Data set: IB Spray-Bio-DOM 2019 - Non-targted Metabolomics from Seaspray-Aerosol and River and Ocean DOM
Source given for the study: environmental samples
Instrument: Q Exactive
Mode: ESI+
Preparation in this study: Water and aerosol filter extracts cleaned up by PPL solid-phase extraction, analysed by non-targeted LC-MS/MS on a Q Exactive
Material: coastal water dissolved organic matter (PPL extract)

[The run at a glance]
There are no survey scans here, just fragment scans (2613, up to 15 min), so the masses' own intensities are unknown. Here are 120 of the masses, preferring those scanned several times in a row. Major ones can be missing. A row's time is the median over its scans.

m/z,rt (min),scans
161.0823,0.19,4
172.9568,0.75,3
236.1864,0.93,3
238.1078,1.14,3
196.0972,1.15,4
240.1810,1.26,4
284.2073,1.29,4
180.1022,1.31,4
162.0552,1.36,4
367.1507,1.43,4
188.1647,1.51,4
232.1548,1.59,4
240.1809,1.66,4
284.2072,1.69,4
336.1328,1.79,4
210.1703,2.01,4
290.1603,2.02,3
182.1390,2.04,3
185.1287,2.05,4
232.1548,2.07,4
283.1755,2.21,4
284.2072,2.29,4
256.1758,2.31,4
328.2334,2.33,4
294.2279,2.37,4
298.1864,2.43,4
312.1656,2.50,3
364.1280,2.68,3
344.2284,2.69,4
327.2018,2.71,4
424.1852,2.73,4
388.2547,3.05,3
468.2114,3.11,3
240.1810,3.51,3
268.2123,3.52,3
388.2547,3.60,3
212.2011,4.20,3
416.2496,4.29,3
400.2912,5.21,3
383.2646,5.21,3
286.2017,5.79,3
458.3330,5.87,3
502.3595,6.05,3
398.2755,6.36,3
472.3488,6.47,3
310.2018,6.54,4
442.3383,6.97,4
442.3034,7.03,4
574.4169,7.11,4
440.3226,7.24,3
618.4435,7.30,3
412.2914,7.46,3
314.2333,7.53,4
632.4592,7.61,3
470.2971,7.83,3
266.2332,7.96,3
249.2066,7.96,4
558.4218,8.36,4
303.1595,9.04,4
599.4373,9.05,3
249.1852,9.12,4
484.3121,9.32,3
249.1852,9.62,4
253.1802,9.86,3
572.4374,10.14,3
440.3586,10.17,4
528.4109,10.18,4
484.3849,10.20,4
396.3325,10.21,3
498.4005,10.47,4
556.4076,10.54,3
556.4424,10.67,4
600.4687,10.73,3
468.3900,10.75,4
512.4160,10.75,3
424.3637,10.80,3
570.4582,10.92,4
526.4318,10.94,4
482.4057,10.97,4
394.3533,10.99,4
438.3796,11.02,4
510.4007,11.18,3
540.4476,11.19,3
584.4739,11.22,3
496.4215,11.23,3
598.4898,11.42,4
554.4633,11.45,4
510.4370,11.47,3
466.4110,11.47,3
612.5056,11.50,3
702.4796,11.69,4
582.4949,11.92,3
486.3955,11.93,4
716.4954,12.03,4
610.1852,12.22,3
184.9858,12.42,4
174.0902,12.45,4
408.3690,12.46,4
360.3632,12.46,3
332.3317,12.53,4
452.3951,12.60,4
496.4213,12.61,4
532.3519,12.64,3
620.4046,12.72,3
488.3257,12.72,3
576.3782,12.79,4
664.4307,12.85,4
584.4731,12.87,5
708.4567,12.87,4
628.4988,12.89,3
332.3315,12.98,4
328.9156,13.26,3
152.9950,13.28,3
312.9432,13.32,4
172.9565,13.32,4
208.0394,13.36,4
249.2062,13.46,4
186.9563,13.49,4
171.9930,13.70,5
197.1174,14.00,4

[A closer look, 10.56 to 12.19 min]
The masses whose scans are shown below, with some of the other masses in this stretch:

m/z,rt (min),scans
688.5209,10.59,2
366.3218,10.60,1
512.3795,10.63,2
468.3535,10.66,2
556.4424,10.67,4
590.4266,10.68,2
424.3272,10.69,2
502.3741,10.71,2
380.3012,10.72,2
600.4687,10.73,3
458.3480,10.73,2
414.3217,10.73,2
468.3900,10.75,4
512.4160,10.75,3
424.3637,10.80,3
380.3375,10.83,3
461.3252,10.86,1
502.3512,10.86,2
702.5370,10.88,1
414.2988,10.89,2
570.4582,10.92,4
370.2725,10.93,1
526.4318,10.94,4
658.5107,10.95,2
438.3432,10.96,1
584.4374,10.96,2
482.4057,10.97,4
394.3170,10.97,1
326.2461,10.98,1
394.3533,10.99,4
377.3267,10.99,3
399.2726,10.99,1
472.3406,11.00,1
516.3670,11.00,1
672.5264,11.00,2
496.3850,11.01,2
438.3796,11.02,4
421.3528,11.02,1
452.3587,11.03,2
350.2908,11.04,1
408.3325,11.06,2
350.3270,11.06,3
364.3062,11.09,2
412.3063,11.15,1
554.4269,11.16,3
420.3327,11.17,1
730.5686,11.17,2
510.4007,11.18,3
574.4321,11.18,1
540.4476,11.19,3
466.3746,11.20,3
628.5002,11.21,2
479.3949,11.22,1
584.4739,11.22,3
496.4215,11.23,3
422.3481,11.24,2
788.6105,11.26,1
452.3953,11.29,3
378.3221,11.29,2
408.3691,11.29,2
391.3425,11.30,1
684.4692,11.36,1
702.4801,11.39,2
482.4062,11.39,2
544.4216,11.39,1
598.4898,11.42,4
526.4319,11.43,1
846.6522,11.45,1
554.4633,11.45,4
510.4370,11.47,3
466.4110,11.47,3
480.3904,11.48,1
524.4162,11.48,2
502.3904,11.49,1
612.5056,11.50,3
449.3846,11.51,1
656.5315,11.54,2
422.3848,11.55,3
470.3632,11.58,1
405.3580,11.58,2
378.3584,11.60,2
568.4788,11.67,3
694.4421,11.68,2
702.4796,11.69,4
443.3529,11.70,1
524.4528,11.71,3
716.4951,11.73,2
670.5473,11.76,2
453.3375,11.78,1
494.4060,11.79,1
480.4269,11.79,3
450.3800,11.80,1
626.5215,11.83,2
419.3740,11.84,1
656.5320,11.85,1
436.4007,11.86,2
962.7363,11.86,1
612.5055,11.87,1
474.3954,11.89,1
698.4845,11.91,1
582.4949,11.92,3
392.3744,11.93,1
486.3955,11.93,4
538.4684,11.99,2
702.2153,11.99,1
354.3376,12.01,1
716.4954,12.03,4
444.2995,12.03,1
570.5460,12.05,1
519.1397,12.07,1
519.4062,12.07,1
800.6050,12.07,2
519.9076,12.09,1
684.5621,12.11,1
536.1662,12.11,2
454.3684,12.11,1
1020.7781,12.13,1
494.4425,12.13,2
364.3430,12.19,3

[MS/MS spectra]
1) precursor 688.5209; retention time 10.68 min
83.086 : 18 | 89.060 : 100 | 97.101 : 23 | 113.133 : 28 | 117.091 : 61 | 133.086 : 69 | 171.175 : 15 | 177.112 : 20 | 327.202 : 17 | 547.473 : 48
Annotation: C34H74NO12+; most likely C34H70O12 as [M+NH4]+. No structure assigned. Class: Organooxygen compounds.
Fragment ions:
  83.086: C6H11+
  89.060: C4H9O2+
  97.101: C7H13+
  113.133: C8H17+
  117.091: C6H13O2+
  171.175: C11H23O+
  177.112: C8H17O4+
  327.202: C14H31O8+
Chance of each structure for C34H70O12 [M+NH4]+:
  CCCCCCCCOCC(C)OCC(C)OCC(C)OCC(C)OCCOCCOCCOCCOCCOCCOCCO (in silico), p=0.17
  none of these, p=0.83

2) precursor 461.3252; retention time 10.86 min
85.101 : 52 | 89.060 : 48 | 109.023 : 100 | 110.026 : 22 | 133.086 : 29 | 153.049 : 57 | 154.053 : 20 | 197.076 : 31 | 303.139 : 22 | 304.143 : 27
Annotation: Fragments with one fitting formula: 89.060 C4H9O2+, 85.101 C6H13+. Possible markers: 89.060 (polyethylene glycol unit). No formula scored well. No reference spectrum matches.

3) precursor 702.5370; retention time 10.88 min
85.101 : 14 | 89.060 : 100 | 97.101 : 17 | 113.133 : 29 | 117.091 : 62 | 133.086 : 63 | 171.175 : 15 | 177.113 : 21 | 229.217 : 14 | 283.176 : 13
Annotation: C35H76NO12+; most likely C35H72O12 as [M+NH4]+. No structure assigned. Class: Organooxygen compounds.
Fragment ions:
  85.101: C6H13+
  89.060: C4H9O2+
  97.101: C7H13+
  113.133: C8H17+
  117.091: C6H13O2+
  171.175: C11H23O+
  177.113: C8H17O4+
  229.217: C14H29O2+
  283.176: C12H27O7+
Chance of each structure for C35H72O12 [M+NH4]+:
  CCCCCCCCOCC(C)OCC(C)OCC(C)OCC(C)OCC(C)OCCOCCOCCOCCOCCOCCO (in silico), p=0.14
  none of these, p=0.86

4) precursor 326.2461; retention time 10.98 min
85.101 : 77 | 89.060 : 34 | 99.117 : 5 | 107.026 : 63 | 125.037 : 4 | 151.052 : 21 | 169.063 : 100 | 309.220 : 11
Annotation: Losses from the precursor: NH3 to 309.220. Formula candidates: C15H37NO4P+, score 0.84. Assuming C15H37NO4P+: assigned ions: 309.220 C15H34O4P+, 169.063 C5H14O4P+, 151.052 C5H12O3P+, 99.117 C7H15+, 85.101 C6H13+. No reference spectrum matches.

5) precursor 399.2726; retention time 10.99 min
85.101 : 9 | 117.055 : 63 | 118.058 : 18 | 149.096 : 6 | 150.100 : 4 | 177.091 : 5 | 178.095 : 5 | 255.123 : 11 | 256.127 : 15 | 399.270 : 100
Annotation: C20H40NaO6+; most likely C20H40O6 as [M+Na]+. No structure assigned. Class: Carboxylic acids and derivatives. Another ion of the same compound would help confirm this.
Fragment ions:
  85.101: C6H13+
  117.055: C5H9O3+
  149.096: C10H13O+
  177.091: C11H13O2+
  399.270: precursor

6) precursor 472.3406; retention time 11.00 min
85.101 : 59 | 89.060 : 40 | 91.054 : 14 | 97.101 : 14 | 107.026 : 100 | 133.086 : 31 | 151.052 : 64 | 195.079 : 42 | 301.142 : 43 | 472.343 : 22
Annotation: Fragments with one fitting formula: 97.101 C7H13+, 91.054 C7H7+, 89.060 C4H9O2+, 85.101 C6H13+. Possible markers: 89.060 (polyethylene glycol unit). No formula scored well. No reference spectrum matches.

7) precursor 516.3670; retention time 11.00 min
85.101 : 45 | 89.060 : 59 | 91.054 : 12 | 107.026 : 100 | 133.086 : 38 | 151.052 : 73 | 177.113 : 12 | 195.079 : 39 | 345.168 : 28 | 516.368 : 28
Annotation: Tentative composition C24H55NO8P+. Another ion of the same compound would help confirm this.
Fragment ions:
  85.101: C6H13+
  89.060: C4H9O2+
  91.054: C7H7+
  151.052: C5H12O3P+
  177.113: C8H17O4+
  195.079: C7H16O4P+
  345.168: C13H30O8P+
  516.368: precursor

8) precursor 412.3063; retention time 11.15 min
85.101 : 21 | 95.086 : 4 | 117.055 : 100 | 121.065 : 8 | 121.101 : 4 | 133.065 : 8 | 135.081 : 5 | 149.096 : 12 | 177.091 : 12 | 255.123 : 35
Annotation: Tentative composition C23H42NO5+.
Fragment ions:
  85.101: C6H13+
  95.086: C7H11+
  117.055: C5H9O3+
  121.065: C8H9O+
  121.101: C9H13+
  133.065: C9H9O+
  135.081: C9H11O+
  149.096: C10H13O+
  177.091: C11H13O2+
  255.123: C13H19O5+

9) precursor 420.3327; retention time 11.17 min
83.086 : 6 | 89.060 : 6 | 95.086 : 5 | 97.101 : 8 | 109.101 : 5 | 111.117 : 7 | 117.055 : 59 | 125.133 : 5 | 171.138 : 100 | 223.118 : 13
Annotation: Tentative composition C22H46NO6+. Another ion of the same compound would help confirm this.
Fragment ions:
  83.086: C6H11+
  95.086: C7H11+
  97.101: C7H13+
  109.101: C8H13+
  111.117: C8H15+
  117.055: C5H9O3+
  125.133: C9H17+
  171.138: C10H19O2+
  223.118: C9H19O6+

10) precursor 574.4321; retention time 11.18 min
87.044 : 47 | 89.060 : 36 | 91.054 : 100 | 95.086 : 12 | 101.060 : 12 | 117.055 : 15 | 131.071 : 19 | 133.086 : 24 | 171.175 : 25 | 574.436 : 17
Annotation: Formula candidates: C31H60NO8+, score 0.88. Assuming C31H60NO8+: assigned ions: 171.175 C11H23O+, 131.071 C6H11O3+, 117.055 C5H9O3+, 101.060 C5H9O2+, 95.086 C7H11+, 91.054 C7H7+, 87.044 C4H7O2+. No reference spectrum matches.

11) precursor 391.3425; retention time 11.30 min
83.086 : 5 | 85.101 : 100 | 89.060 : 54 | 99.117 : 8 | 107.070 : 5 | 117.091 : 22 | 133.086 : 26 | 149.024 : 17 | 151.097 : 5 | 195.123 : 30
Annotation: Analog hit: 3,6,9,12-Tetraoxatetracosan-1-ol | CCCCCCCCCCCCOCCOCCOCCOCCO | [M+H]+ | delta +28.0313 | +C2H4. Likely C22H46O5, observed as [M+H]+. Most simply C2H4 more (chain two carbons longer, or two methyls), position undetermined. Treat the relationship as a lead only.
Fragment ions:
  83.086: C6H11+
  85.101: C6H13+
  99.117: C7H15+
  107.070: C4H11O3+
  117.091: C6H13O2+
  151.097: C6H15O4+
  195.123: C8H19O5+

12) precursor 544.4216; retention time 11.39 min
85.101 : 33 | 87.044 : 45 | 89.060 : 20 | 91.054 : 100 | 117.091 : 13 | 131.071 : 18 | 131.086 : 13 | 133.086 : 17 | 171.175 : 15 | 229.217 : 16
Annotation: Tentative composition C30H58NO7+.
Fragment ions:
  85.101: C6H13+
  87.044: C4H7O2+
  91.054: C7H7+
  117.091: C6H13O2+
  131.071: C6H11O3+
  131.086: C10H11+
  171.175: C11H23O+
  229.217: C14H29O2+

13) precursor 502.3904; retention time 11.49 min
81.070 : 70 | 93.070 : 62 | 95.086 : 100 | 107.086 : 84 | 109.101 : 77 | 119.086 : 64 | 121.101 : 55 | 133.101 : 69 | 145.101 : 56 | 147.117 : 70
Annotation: C31H52NO4+; most likely C31H48O4 as [M+NH4]+. No structure assigned.
Fragment ions:
  81.070: C6H9+
  93.070: C7H9+
  95.086: C7H11+
  107.086: C8H11+
  109.101: C8H13+
  119.086: C9H11+
  121.101: C9H13+
  145.101: C11H13+
  147.117: C11H15+

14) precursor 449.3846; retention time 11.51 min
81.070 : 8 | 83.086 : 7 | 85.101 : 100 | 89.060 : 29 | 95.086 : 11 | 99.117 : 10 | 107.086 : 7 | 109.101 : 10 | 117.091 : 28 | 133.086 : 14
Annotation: C25H53O6+; most likely C25H52O6 as [M+H]+. No structure assigned. Class: Organooxygen compounds.
Fragment ions:
  81.070: C6H9+
  83.086: C6H11+
  85.101: C6H13+
  95.086: C7H11+
  99.117: C7H15+
  107.086: C8H11+
  109.101: C8H13+
  117.091: C6H13O2+
Chance of each structure for C25H52O6 [M+H]+:
  CCCCCCCCCCOCC(C)OCC(C)OCC(C)OCC(C)OCC(C)O (in silico), p=0.10
  CCCCCCCCCCOC(C)COC(C)COC(C)COC(C)COC(C)CO, p=0.09
  CC(C)CCCC(C)CCCC(C)CCOCCOCCOCCOCCOCCO, p=0.03
  none of these, p=0.78

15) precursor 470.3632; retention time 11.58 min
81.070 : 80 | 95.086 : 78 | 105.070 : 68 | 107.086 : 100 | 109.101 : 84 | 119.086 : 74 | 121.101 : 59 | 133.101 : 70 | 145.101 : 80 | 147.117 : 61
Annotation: The ion is C30H48NO3+.
Fragment ions:
  81.070: C6H9+
  95.086: C7H11+
  105.070: C8H9+
  107.086: C8H11+
  109.101: C8H13+
  119.086: C9H11+
  121.101: C9H13+
  145.101: C11H13+
  147.117: C11H15+

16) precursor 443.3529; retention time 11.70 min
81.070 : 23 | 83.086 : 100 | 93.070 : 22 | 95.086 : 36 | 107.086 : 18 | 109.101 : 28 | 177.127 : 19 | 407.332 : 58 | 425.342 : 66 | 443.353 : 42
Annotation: The ion is C29H47O3+. Class: Steroids and steroid derivatives.
Fragment ions:
  81.070: C6H9+
  83.086: C6H11+
  93.070: C7H9+
  95.086: C7H11+
  107.086: C8H11+
  109.101: C8H13+
  177.127: C12H17O+
  407.332: C29H43O+ loss of 2 H2O
  425.342: C29H45O2+ loss of H2O
  443.353: precursor
Chance of each structure for C29H46O3 [M+H]+:
  7-dehydroporiferasterol peroxide, CCC(C=CC(C)C1CCC2C1(C)CCC1C23C=CC2(CC(O)CCC12C)OO3)C(C)C, p=0.10
  none of these, p=0.90

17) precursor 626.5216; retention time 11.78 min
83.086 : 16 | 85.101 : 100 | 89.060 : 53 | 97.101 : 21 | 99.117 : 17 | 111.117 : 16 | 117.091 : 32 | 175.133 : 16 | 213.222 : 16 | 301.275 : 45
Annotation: C33H72NO9+; most likely C33H68O9 as [M+NH4]+. No structure assigned. Class: Organooxygen compounds.
Fragment ions:
  83.086: C6H11+
  85.101: C6H13+
  97.101: C7H13+
  99.117: C7H15+
  111.117: C8H15+
  117.091: C6H13O2+
  175.133: C9H19O3+
  213.222: C14H29O+
  301.275: C18H37O3+
Chance of each structure for C33H68O9 [M+NH4]+:
  CCCCCCCCCCCCOCCOCCOCCOC(C)COC(C)COC(C)COC(C)COC(C)CO (in silico), p=0.08
  CCCCCCCCCCCCOCCOCCOCCOCC(C)OCC(C)OCC(C)OCC(C)OCC(C)O (in silico), p=0.03
  none of these, p=0.89

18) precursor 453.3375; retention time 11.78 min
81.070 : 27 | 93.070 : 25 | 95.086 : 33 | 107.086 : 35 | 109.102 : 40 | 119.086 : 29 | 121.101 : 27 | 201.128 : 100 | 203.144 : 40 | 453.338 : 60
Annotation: The ion is C30H45O3+.
Fragment ions:
  81.070: C6H9+
  93.070: C7H9+
  95.086: C7H11+
  107.086: C8H11+
  109.102: C8H13+
  119.086: C9H11+
  121.101: C9H13+
  201.128: C14H17O+
  203.144: C14H19O+
  453.338: precursor

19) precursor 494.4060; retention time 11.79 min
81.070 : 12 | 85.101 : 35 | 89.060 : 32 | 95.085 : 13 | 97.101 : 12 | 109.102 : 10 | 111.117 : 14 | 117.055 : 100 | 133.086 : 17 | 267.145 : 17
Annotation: Tentatively CCCCCCCCCCCCCCCOCCOCCOCCOCCOCC(=O)OC or a related isomer (C26H52O7, [M+NH4]+). This scan alone may not settle the call.
Fragment ions:
  81.070: C6H9+
  85.101: C6H13+
  95.085: C7H11+
  97.101: C7H13+
  109.102: C8H13+
  111.117: C8H15+
  117.055: C5H9O3+
  267.145: C11H23O7+

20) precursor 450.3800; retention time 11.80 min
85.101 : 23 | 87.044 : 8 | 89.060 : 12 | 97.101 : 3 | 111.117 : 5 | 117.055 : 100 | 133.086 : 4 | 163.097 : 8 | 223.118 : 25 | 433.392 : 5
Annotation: Tentatively methyl 2-[2-[2-(2-pentadecoxyethoxy)ethoxy]ethoxy]acetate, CCCCCCCCCCCCCCCOCCOCCOCCOCC(=O)OC or a related isomer (C24H48O6, [M+NH4]+).
Fragment ions:
  85.101: C6H13+
  87.044: C4H7O2+
  111.117: C8H15+
  117.055: C5H9O3+
  163.097: C7H15O4+
  223.118: C9H19O6+

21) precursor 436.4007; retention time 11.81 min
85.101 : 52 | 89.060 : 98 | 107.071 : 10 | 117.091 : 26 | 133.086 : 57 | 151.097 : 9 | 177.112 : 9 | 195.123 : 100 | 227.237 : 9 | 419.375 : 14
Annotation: Tentatively 2-[2-[2-(2-hexadecoxyethoxy)ethoxy]ethoxy]ethanol, CCCCCCCCCCCCCCCCOCCOCCOCCOCCO or a related isomer (C24H50O5, [M+NH4]+). Class: Organooxygen compounds.
Fragment ions:
  85.101: C6H13+
  107.071: C4H11O3+
  117.091: C6H13O2+
  151.097: C6H15O4+
  195.123: C8H19O5+
  227.237: C15H31O+
  419.375: C24H51O5+ loss of NH3

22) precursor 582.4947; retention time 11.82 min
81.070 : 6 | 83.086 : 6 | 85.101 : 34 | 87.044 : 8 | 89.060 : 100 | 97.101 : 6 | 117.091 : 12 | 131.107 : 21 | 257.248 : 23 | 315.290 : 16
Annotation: Tentatively CCCCCCCCCCCCCCOCC(C)OCC(C)OCC(C)OCCOCCOCCOCCO or a related isomer (C31H64O8, [M+NH4]+). Class: Organooxygen compounds.
Fragment ions:
  81.070: C6H9+
  83.086: C6H11+
  85.101: C6H13+
  87.044: C4H7O2+
  97.101: C7H13+
  117.091: C6H13O2+
  131.107: C7H15O2+
  257.248: C16H33O2+
  315.290: C19H39O3+

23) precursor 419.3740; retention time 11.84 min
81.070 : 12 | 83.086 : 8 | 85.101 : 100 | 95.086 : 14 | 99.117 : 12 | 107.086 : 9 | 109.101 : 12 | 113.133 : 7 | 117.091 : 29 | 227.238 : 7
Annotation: Appears at about the same time as scan 21, and the two masses fit one molecule, C24H50O5, as [M+NH4]+ there and [M+H]+ here. So this ion is probably C24H51O5+.
Fragment ions:
  81.070: C6H9+
  83.086: C6H11+
  85.101: C6H13+
  95.086: C7H11+
  99.117: C7H15+
  107.086: C8H11+
  109.101: C8H13+
  113.133: C8H17+
  117.091: C6H13O2+
  227.238: C15H31O+

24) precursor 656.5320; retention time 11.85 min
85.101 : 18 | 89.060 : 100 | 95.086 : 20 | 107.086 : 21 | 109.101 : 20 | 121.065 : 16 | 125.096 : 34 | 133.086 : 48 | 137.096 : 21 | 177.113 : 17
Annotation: C34H74NO10+; most likely C34H70O10 as [M+NH4]+. No structure assigned. Class: Organooxygen compounds. This scan alone may not settle the call.
Fragment ions:
  85.101: C6H13+
  95.086: C7H11+
  107.086: C8H11+
  109.101: C8H13+
  121.065: C8H9O+
  125.096: C8H13O+
  137.096: C9H13O+
Chance of each structure for C34H70O10 [M+NH4]+:
  CCCCCCCCCCCCCCCCOCCOCCOCCOCCOCCOCCOCCOCCOCCO, p=0.37
  none of these, p=0.63

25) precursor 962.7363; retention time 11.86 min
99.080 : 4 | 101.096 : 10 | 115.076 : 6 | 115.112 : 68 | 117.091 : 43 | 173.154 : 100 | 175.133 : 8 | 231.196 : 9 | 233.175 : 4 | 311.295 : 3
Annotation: Tentative composition C49H104NO16+.
Fragment ions:
  101.096: C6H13O+
  115.076: C6H11O2+
  115.112: C7H15O+
  117.091: C6H13O2+
  173.154: C10H21O2+
  175.133: C9H19O3+
  231.196: C13H27O3+
  233.175: C12H25O4+
Chance of each structure for C49H100O16 [M+NH4]+:
  CCCCOCC(C)OCC(C)OCC(C)OCC(C)OCC(C)OCC(C)OCC(C)OCC(C)OCC(C)OCC(C)OCC(C)OCC(C)OCC(C)OCC(C)OCC(C)O (in silico), p=0.13
  none of these, p=0.87

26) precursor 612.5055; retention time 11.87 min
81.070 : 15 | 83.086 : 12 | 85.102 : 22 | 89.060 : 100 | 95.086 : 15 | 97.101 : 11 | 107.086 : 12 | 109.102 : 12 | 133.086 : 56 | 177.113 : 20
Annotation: C32H70NO9+; most likely C32H66O9 as [M+NH4]+. No structure assigned. Class: Organooxygen compounds.
Fragment ions:
  81.070: C6H9+
  83.086: C6H11+
  85.102: C6H13+
  95.086: C7H11+
  97.101: C7H13+
  107.086: C8H11+
  109.102: C8H13+
Chance of each structure for C32H66O9 [M+NH4]+:
  CCCCCCCCCCCCCCCCOCCOCCOCCOCCOCCOCCOCCOCCO, p=0.53
  none of these, p=0.47

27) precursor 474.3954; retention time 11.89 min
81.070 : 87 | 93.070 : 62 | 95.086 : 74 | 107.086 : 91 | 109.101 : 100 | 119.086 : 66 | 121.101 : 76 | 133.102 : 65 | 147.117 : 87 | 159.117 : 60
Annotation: The ion is C30H52NO3+. Class: Prenol lipids.
Fragment ions:
  81.070: C6H9+
  93.070: C7H9+
  95.086: C7H11+
  107.086: C8H11+
  109.101: C8H13+
  119.086: C9H11+
  121.101: C9H13+
  147.117: C11H15+
  159.117: C12H15+

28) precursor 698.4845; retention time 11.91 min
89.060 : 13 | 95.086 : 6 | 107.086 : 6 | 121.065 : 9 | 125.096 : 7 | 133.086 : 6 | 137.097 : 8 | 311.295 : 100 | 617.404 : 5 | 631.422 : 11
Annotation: C38H68NO10+; most likely C38H64O10 as [M+NH4]+. No structure assigned.
Fragment ions:
  95.086: C7H11+
  107.086: C8H11+
  121.065: C8H9O+
  125.096: C8H13O+
  137.097: C9H13O+
  311.295: C20H39O2+
  631.422: C37H59O8+

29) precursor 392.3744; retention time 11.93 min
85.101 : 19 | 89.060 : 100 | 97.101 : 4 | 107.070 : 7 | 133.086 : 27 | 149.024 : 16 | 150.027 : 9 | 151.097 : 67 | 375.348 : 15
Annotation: Likely 2-[2-(2-hexadecoxyethoxy)ethoxy]ethanol, CCCCCCCCCCCCCCCCOCCOCCOCCO or a close isomer (C22H46O4, [M+NH4]+). Class: Organooxygen compounds.
Fragment ions:
  85.101: C6H13+
  107.070: C4H11O3+
  151.097: C6H15O4+
  375.348: C22H47O4+ loss of NH3

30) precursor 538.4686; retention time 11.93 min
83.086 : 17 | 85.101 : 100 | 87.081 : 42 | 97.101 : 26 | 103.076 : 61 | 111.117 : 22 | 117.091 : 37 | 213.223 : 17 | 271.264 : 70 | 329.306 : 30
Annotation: C29H64NO7+; most likely C29H60O7 as [M+NH4]+. No structure assigned. Class: Organooxygen compounds.
Fragment ions:
  83.086: C6H11+
  85.101: C6H13+
  87.081: C5H11O+
  97.101: C7H13+
  103.076: C5H11O2+
  111.117: C8H15+
  117.091: C6H13O2+
  213.223: C14H29O+
  271.264: C17H35O2+

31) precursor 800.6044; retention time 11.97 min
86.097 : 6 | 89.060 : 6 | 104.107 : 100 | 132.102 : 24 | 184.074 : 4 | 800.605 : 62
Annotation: Tentative composition C48H82NO8+.
Fragment ions:
  86.097: C5H12N+
  104.107: C5H14NO+
  132.102: C6H14NO2+
  800.605: precursor

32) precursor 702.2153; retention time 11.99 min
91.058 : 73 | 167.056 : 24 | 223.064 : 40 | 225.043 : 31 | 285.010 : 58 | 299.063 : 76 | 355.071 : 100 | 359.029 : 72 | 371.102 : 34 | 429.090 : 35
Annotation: Likely siloxane background ion.

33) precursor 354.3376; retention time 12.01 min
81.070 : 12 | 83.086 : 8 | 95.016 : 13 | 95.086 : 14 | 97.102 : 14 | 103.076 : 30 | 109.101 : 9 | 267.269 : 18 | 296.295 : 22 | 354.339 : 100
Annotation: Tentative composition C22H44NO2+. Another ion of the same compound would help confirm this.
Fragment ions:
  81.070: C6H9+
  83.086: C6H11+
  95.086: C7H11+
  97.102: C7H13+
  103.076: C5H11O2+
  109.101: C8H13+
  267.269: C18H35O+ loss of C4H9NO
  296.295: C19H38NO+ loss of C3H6O
  354.339: precursor

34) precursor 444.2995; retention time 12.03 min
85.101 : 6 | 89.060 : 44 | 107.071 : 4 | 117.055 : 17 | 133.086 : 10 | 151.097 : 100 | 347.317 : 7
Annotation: Tentatively 2-[2-(2-tetradecoxyethoxy)ethoxy]ethyl hydrogen sulfate, CCCCCCCCCCCCCCOCCOCCOCCOS(=O)(=O)O or a related isomer (C20H42O7S, [M+NH4]+). Class: Organic sulfuric acids and derivatives.
Fragment ions:
  85.101: C6H13+
  89.060: C4H9O2+
  117.055: C5H9O3+
  151.097: C6H15O4+
  347.317: C20H43O4+ loss of H3NO3S

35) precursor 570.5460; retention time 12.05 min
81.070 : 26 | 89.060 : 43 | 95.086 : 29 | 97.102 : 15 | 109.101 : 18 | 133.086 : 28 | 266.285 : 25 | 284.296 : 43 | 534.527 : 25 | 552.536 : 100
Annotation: C35H72NO4+; most likely C35H71NO4 as [M+H]+. No structure assigned.
Fragment ions:
  81.070: C6H9+
  95.086: C7H11+
  97.102: C7H13+
  109.101: C8H13+
  266.285: C18H36N+
  284.296: C18H38NO+
  552.536: C35H70NO3+ loss of H2O

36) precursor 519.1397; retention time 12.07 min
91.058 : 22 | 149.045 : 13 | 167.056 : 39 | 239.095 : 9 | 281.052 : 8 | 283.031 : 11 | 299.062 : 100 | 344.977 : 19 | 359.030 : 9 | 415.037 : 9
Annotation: Likely siloxane background ion.

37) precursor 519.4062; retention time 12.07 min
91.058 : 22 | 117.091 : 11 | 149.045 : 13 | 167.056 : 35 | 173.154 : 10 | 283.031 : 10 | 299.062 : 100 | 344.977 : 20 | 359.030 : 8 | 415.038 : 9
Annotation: Likely siloxane background ion.

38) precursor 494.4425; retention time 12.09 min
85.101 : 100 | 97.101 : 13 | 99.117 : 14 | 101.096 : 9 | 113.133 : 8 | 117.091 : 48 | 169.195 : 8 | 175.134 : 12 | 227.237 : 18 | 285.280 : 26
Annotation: C27H60NO6+; most likely C27H56O6 as [M+NH4]+. No structure assigned. Class: Organooxygen compounds.
Fragment ions:
  85.101: C6H13+
  97.101: C7H13+
  99.117: C7H15+
  101.096: C6H13O+
  113.133: C8H17+
  117.091: C6H13O2+
  169.195: C12H25+
  175.134: C9H19O3+
  227.237: C15H31O+
Chance of each structure for C27H56O6 [M+NH4]+:
  CCCCCCCCCCCCOCC(C)OCC(C)OCC(C)OCC(C)OCC(C)O (in silico), p=0.20
  CCCCCCCCCCCCOC(C)COC(C)COC(C)COC(C)COC(C)CO, p=0.07
  none of these, p=0.73

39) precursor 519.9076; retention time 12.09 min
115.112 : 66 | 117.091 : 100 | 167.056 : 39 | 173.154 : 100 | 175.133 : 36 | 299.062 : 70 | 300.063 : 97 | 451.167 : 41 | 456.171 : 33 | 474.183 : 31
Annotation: Fragments with one fitting formula: 173.154 C10H21O2+, 117.091 C6H13O2+, 115.112 C7H15O+. No formula scored well. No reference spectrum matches.

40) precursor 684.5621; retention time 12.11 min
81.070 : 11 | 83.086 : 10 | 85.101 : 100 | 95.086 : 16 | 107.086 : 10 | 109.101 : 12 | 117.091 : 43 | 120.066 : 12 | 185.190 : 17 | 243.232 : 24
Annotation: Fragments with one fitting formula: 120.066 C4H10NO3+, 117.091 C6H13O2+, 109.101 C8H13+, 107.086 C8H11+, 95.086 C7H11+, 85.101 C6H13+, 83.086 C6H11+, 81.070 C6H9+. No formula scored well. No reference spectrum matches.

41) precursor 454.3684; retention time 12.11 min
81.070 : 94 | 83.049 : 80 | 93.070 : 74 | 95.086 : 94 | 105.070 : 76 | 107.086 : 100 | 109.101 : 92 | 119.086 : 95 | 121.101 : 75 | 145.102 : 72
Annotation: C30H48NO2+; most likely C30H44O2 as [M+NH4]+. No structure assigned.
Fragment ions:
  81.070: C6H9+
  83.049: C5H7O+
  93.070: C7H9+
  95.086: C7H11+
  105.070: C8H9+
  107.086: C8H11+
  109.101: C8H13+
  119.086: C9H11+
  121.101: C9H13+
  145.102: C11H13+

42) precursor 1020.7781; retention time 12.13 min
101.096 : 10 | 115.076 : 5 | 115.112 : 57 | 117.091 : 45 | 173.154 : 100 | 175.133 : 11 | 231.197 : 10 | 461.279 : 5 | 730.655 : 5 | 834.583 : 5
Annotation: Tentative composition C52H110NO17+.
Fragment ions:
  101.096: C6H13O+
  115.076: C6H11O2+
  115.112: C7H15O+
  117.091: C6H13O2+
  173.154: C10H21O2+
  175.133: C9H19O3+
  231.197: C13H27O3+
Chance of each structure for C52H106O17 [M+NH4]+:
  CCCCOCC(C)OCC(C)OCC(C)OCC(C)OCC(C)OCC(C)OCC(C)OCC(C)OCC(C)OCC(C)OCC(C)OCC(C)OCC(C)OCC(C)OCC(C)OCC(C)O, p=0.48
  none of these, p=0.52

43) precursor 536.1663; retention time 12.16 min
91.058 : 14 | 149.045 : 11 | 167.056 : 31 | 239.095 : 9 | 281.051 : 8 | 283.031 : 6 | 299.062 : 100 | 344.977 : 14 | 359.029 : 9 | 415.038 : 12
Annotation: Likely siloxane background ion.

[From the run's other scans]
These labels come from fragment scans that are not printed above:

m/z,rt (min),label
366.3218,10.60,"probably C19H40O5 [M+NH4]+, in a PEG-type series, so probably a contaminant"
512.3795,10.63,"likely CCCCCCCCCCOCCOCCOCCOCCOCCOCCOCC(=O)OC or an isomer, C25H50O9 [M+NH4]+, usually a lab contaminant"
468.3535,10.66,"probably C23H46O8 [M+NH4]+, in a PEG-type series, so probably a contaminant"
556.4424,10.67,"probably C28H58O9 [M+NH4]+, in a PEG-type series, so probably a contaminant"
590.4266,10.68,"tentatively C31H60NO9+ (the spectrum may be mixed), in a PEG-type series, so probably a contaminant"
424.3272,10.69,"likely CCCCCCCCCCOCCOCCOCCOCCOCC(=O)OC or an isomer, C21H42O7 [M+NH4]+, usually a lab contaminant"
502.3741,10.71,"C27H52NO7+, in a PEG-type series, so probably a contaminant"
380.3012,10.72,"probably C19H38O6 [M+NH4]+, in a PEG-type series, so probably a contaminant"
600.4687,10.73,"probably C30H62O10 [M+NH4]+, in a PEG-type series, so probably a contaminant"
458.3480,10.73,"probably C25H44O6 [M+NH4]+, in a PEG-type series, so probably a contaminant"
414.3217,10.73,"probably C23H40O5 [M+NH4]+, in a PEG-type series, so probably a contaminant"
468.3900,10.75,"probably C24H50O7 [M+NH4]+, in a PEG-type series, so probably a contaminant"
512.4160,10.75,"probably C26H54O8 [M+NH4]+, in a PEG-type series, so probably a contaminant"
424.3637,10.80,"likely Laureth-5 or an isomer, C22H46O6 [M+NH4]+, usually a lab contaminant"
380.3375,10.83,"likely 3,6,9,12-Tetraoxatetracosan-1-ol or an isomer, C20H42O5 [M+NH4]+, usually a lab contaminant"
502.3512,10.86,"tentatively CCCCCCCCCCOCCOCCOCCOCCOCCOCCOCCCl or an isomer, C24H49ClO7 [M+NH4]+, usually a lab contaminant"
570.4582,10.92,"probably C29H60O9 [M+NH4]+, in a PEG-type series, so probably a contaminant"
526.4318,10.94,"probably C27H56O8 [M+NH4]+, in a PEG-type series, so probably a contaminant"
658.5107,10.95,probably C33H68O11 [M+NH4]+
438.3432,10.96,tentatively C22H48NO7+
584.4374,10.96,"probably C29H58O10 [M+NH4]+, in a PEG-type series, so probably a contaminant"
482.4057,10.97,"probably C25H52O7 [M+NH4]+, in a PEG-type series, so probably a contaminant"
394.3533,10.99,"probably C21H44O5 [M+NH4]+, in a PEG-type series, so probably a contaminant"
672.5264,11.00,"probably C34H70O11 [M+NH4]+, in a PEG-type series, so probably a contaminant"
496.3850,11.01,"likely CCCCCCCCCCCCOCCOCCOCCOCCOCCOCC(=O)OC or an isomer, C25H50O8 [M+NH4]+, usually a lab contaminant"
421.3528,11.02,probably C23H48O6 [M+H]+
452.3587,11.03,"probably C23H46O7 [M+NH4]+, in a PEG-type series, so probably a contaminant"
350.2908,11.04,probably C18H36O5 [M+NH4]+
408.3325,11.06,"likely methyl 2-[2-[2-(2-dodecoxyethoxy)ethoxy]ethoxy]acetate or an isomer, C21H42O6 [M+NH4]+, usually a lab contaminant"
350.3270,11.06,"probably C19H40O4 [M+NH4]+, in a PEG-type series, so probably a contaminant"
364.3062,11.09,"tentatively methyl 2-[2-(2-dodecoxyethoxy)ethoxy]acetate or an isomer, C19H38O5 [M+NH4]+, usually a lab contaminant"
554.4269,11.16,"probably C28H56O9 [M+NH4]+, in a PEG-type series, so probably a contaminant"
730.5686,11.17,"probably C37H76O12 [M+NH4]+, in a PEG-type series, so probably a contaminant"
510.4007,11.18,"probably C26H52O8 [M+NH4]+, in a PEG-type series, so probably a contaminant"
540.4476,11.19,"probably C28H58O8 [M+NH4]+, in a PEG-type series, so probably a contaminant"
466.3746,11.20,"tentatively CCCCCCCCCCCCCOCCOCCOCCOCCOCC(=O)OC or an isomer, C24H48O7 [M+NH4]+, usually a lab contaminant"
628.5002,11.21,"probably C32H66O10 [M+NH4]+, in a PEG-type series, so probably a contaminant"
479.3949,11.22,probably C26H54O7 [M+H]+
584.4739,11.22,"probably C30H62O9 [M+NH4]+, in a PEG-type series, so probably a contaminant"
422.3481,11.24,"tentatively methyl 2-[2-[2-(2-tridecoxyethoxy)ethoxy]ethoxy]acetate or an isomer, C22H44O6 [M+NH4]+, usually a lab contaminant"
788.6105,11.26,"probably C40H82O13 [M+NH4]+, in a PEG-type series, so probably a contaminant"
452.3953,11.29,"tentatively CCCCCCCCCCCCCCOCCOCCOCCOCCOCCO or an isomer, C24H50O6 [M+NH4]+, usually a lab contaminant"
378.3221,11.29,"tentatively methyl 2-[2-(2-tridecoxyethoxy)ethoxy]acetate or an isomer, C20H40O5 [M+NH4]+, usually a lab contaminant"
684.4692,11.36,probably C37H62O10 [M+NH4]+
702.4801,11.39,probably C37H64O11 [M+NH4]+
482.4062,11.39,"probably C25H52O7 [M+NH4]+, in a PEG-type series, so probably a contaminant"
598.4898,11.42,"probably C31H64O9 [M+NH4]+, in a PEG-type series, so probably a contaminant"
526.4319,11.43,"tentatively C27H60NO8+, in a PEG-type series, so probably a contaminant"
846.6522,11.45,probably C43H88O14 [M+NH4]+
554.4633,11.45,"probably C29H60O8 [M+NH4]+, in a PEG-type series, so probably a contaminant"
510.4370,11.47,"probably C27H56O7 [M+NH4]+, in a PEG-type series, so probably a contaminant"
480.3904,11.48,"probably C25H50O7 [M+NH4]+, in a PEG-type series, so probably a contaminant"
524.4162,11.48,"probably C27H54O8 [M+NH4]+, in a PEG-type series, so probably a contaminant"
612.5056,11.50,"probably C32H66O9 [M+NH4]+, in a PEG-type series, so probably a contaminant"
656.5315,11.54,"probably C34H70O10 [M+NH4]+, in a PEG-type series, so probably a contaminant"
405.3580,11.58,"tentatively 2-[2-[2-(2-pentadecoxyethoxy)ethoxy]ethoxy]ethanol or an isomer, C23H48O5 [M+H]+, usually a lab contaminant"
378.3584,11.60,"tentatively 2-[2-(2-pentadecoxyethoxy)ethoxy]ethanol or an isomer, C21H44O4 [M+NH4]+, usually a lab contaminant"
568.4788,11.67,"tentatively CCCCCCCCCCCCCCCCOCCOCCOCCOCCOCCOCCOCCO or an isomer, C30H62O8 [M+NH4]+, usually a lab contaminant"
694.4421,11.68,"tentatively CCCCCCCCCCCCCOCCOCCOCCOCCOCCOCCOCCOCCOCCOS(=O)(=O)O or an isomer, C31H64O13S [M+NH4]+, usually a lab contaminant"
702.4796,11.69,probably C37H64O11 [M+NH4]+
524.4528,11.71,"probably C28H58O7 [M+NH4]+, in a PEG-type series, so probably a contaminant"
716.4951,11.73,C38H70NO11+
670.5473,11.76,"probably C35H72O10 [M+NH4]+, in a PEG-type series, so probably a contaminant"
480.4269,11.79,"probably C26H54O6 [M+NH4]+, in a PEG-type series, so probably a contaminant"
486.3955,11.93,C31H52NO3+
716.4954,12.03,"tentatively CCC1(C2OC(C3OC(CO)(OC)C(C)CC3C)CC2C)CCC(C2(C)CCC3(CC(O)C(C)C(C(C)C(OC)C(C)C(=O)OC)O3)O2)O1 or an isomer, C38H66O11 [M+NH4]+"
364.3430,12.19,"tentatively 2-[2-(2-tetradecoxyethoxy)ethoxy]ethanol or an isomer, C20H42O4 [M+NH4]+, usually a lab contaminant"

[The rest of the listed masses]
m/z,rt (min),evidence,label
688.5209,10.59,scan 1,"probably C34H70O12 [M+NH4]+, in a PEG-type series, so probably a contaminant"
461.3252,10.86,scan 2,unknown
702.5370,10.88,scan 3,probably C35H72O12 [M+NH4]+
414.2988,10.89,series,"probably a PEG-type polymer or detergent, one of a series with steps of C2H4O"
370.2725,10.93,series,"probably a PEG-type polymer or detergent, one of a series with steps of C2H4O"
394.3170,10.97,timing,probably [M+NH4]+ of the molecule that gives 399.2726 (C20H40O6)
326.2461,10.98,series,"probably a PEG-type polymer or detergent, one of a series with steps of C2H4O"
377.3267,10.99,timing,"probably [M+H]+ of the molecule that gives 394.3533 (C21H44O5), in a PEG-type series, so probably a contaminant"
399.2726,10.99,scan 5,probably C20H40O6 [M+Na]+
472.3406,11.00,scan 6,unknown
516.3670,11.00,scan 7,tentatively C24H55NO8P+
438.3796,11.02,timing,probably [M+NH4]+ of the molecule that gives 421.3528 (C23H48O6)
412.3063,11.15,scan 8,tentatively C23H42NO5+
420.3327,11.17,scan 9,tentatively C22H46NO6+
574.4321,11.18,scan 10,unknown
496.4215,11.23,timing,probably [M+NH4]+ of the molecule that gives 479.3949 (C26H54O7)
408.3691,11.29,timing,probably [M+NH4]+ of the molecule that gives 391.3425 (C22H46O5)
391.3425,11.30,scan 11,probably C22H46O5 [M+H]+
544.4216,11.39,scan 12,tentatively C30H58NO7+
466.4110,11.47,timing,probably [M+NH4]+ of the molecule that gives 449.3846 (C25H52O6)
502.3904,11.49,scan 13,probably C31H48O4 [M+NH4]+
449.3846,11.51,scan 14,probably C25H52O6 [M+H]+
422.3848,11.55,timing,"probably [M+NH4]+ of the molecule that gives 405.3580 (C23H48O5), usually a lab contaminant"
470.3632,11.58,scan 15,C30H48NO3+
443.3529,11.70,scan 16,C29H47O3+
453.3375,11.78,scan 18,C30H45O3+
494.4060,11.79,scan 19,"tentatively CCCCCCCCCCCCCCCOCCOCCOCCOCCOCC(=O)OC or an isomer, C26H52O7 [M+NH4]+, usually a lab contaminant"
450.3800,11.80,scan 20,"tentatively methyl 2-[2-[2-(2-pentadecoxyethoxy)ethoxy]ethoxy]acetate or an isomer, C24H48O6 [M+NH4]+, usually a lab contaminant"
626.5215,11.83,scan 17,"probably C33H68O9 [M+NH4]+, in a PEG-type series, so probably a contaminant"
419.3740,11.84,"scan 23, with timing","probably [M+H]+ of the molecule that gives 436.4007 (C24H50O5), usually a lab contaminant"
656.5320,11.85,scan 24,"probably C34H70O10 [M+NH4]+, in a PEG-type series, so probably a contaminant"
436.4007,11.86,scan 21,"tentatively 2-[2-[2-(2-hexadecoxyethoxy)ethoxy]ethoxy]ethanol or an isomer, C24H50O5 [M+NH4]+, usually a lab contaminant"
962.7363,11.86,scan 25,tentatively C49H104NO16+
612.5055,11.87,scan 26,"probably C32H66O9 [M+NH4]+, in a PEG-type series, so probably a contaminant"
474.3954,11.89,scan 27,C30H52NO3+
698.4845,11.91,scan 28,probably C38H64O10 [M+NH4]+
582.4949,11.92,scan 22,"tentatively CCCCCCCCCCCCCCOCC(C)OCC(C)OCC(C)OCCOCCOCCOCCO or an isomer, C31H64O8 [M+NH4]+, usually a lab contaminant"
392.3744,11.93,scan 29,"likely 2-[2-(2-hexadecoxyethoxy)ethoxy]ethanol or an isomer, C22H46O4 [M+NH4]+, usually a lab contaminant"
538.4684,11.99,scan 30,"probably C29H60O7 [M+NH4]+, in a PEG-type series, so probably a contaminant"
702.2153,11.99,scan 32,probably a siloxane background ion
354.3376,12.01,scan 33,tentatively C22H44NO2+
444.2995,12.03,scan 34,"tentatively 2-[2-(2-tetradecoxyethoxy)ethoxy]ethyl hydrogen sulfate or an isomer, C20H42O7S [M+NH4]+, usually a lab contaminant"
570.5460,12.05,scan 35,probably C35H71NO4 [M+H]+
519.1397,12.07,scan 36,probably a siloxane background ion
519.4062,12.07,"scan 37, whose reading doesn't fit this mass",unknown
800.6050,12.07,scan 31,tentatively C48H82NO8+
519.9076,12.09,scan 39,unknown
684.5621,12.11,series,"probably a PEG-type polymer or detergent, one of a series with steps of C2H4O"
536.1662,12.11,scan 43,probably a siloxane background ion
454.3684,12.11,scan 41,probably C30H44O2 [M+NH4]+
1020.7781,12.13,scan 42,tentatively C52H110NO17+
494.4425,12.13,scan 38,"probably C27H56O6 [M+NH4]+, in a PEG-type series, so probably a contaminant"

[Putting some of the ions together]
- At 10.99 min, 2 masses probably come from one molecule, C21H44O5, in a PEG-type series, so probably a contaminant: 394.3533 [M+NH4]+ and 377.3267 [M+H]+.
- At 10.99 min, 2 masses probably come from one molecule, C20H40O6: 399.2726 [M+Na]+ and 394.3170 [M+NH4]+.
- At 11.02 min, 2 masses probably come from one molecule, C23H48O6: 421.3528 [M+H]+ and 438.3796 [M+NH4]+.
- At 11.22 min, 2 masses probably come from one molecule, C26H54O7: 479.3949 [M+H]+ and 496.4215 [M+NH4]+.
- At 11.30 min, 2 masses probably come from one molecule, C22H46O5: 391.3425 [M+H]+ and 408.3691 [M+NH4]+.
- At 11.51 min, 2 masses probably come from one molecule, C25H52O6: 449.3846 [M+H]+ and 466.4110 [M+NH4]+.
- At 11.58 min, 2 masses probably come from one molecule, tentatively 2-[2-[2-(2-pentadecoxyethoxy)ethoxy]ethoxy]ethanol or an isomer (C23H48O5), usually a lab contaminant: 405.3580 [M+H]+ and 422.3848 [M+NH4]+.
- At 11.86 min, 2 masses probably come from one molecule, tentatively 2-[2-[2-(2-hexadecoxyethoxy)ethoxy]ethoxy]ethanol or an isomer (C24H50O5), usually a lab contaminant: 436.4007 [M+NH4]+ and 419.3740 [M+H]+.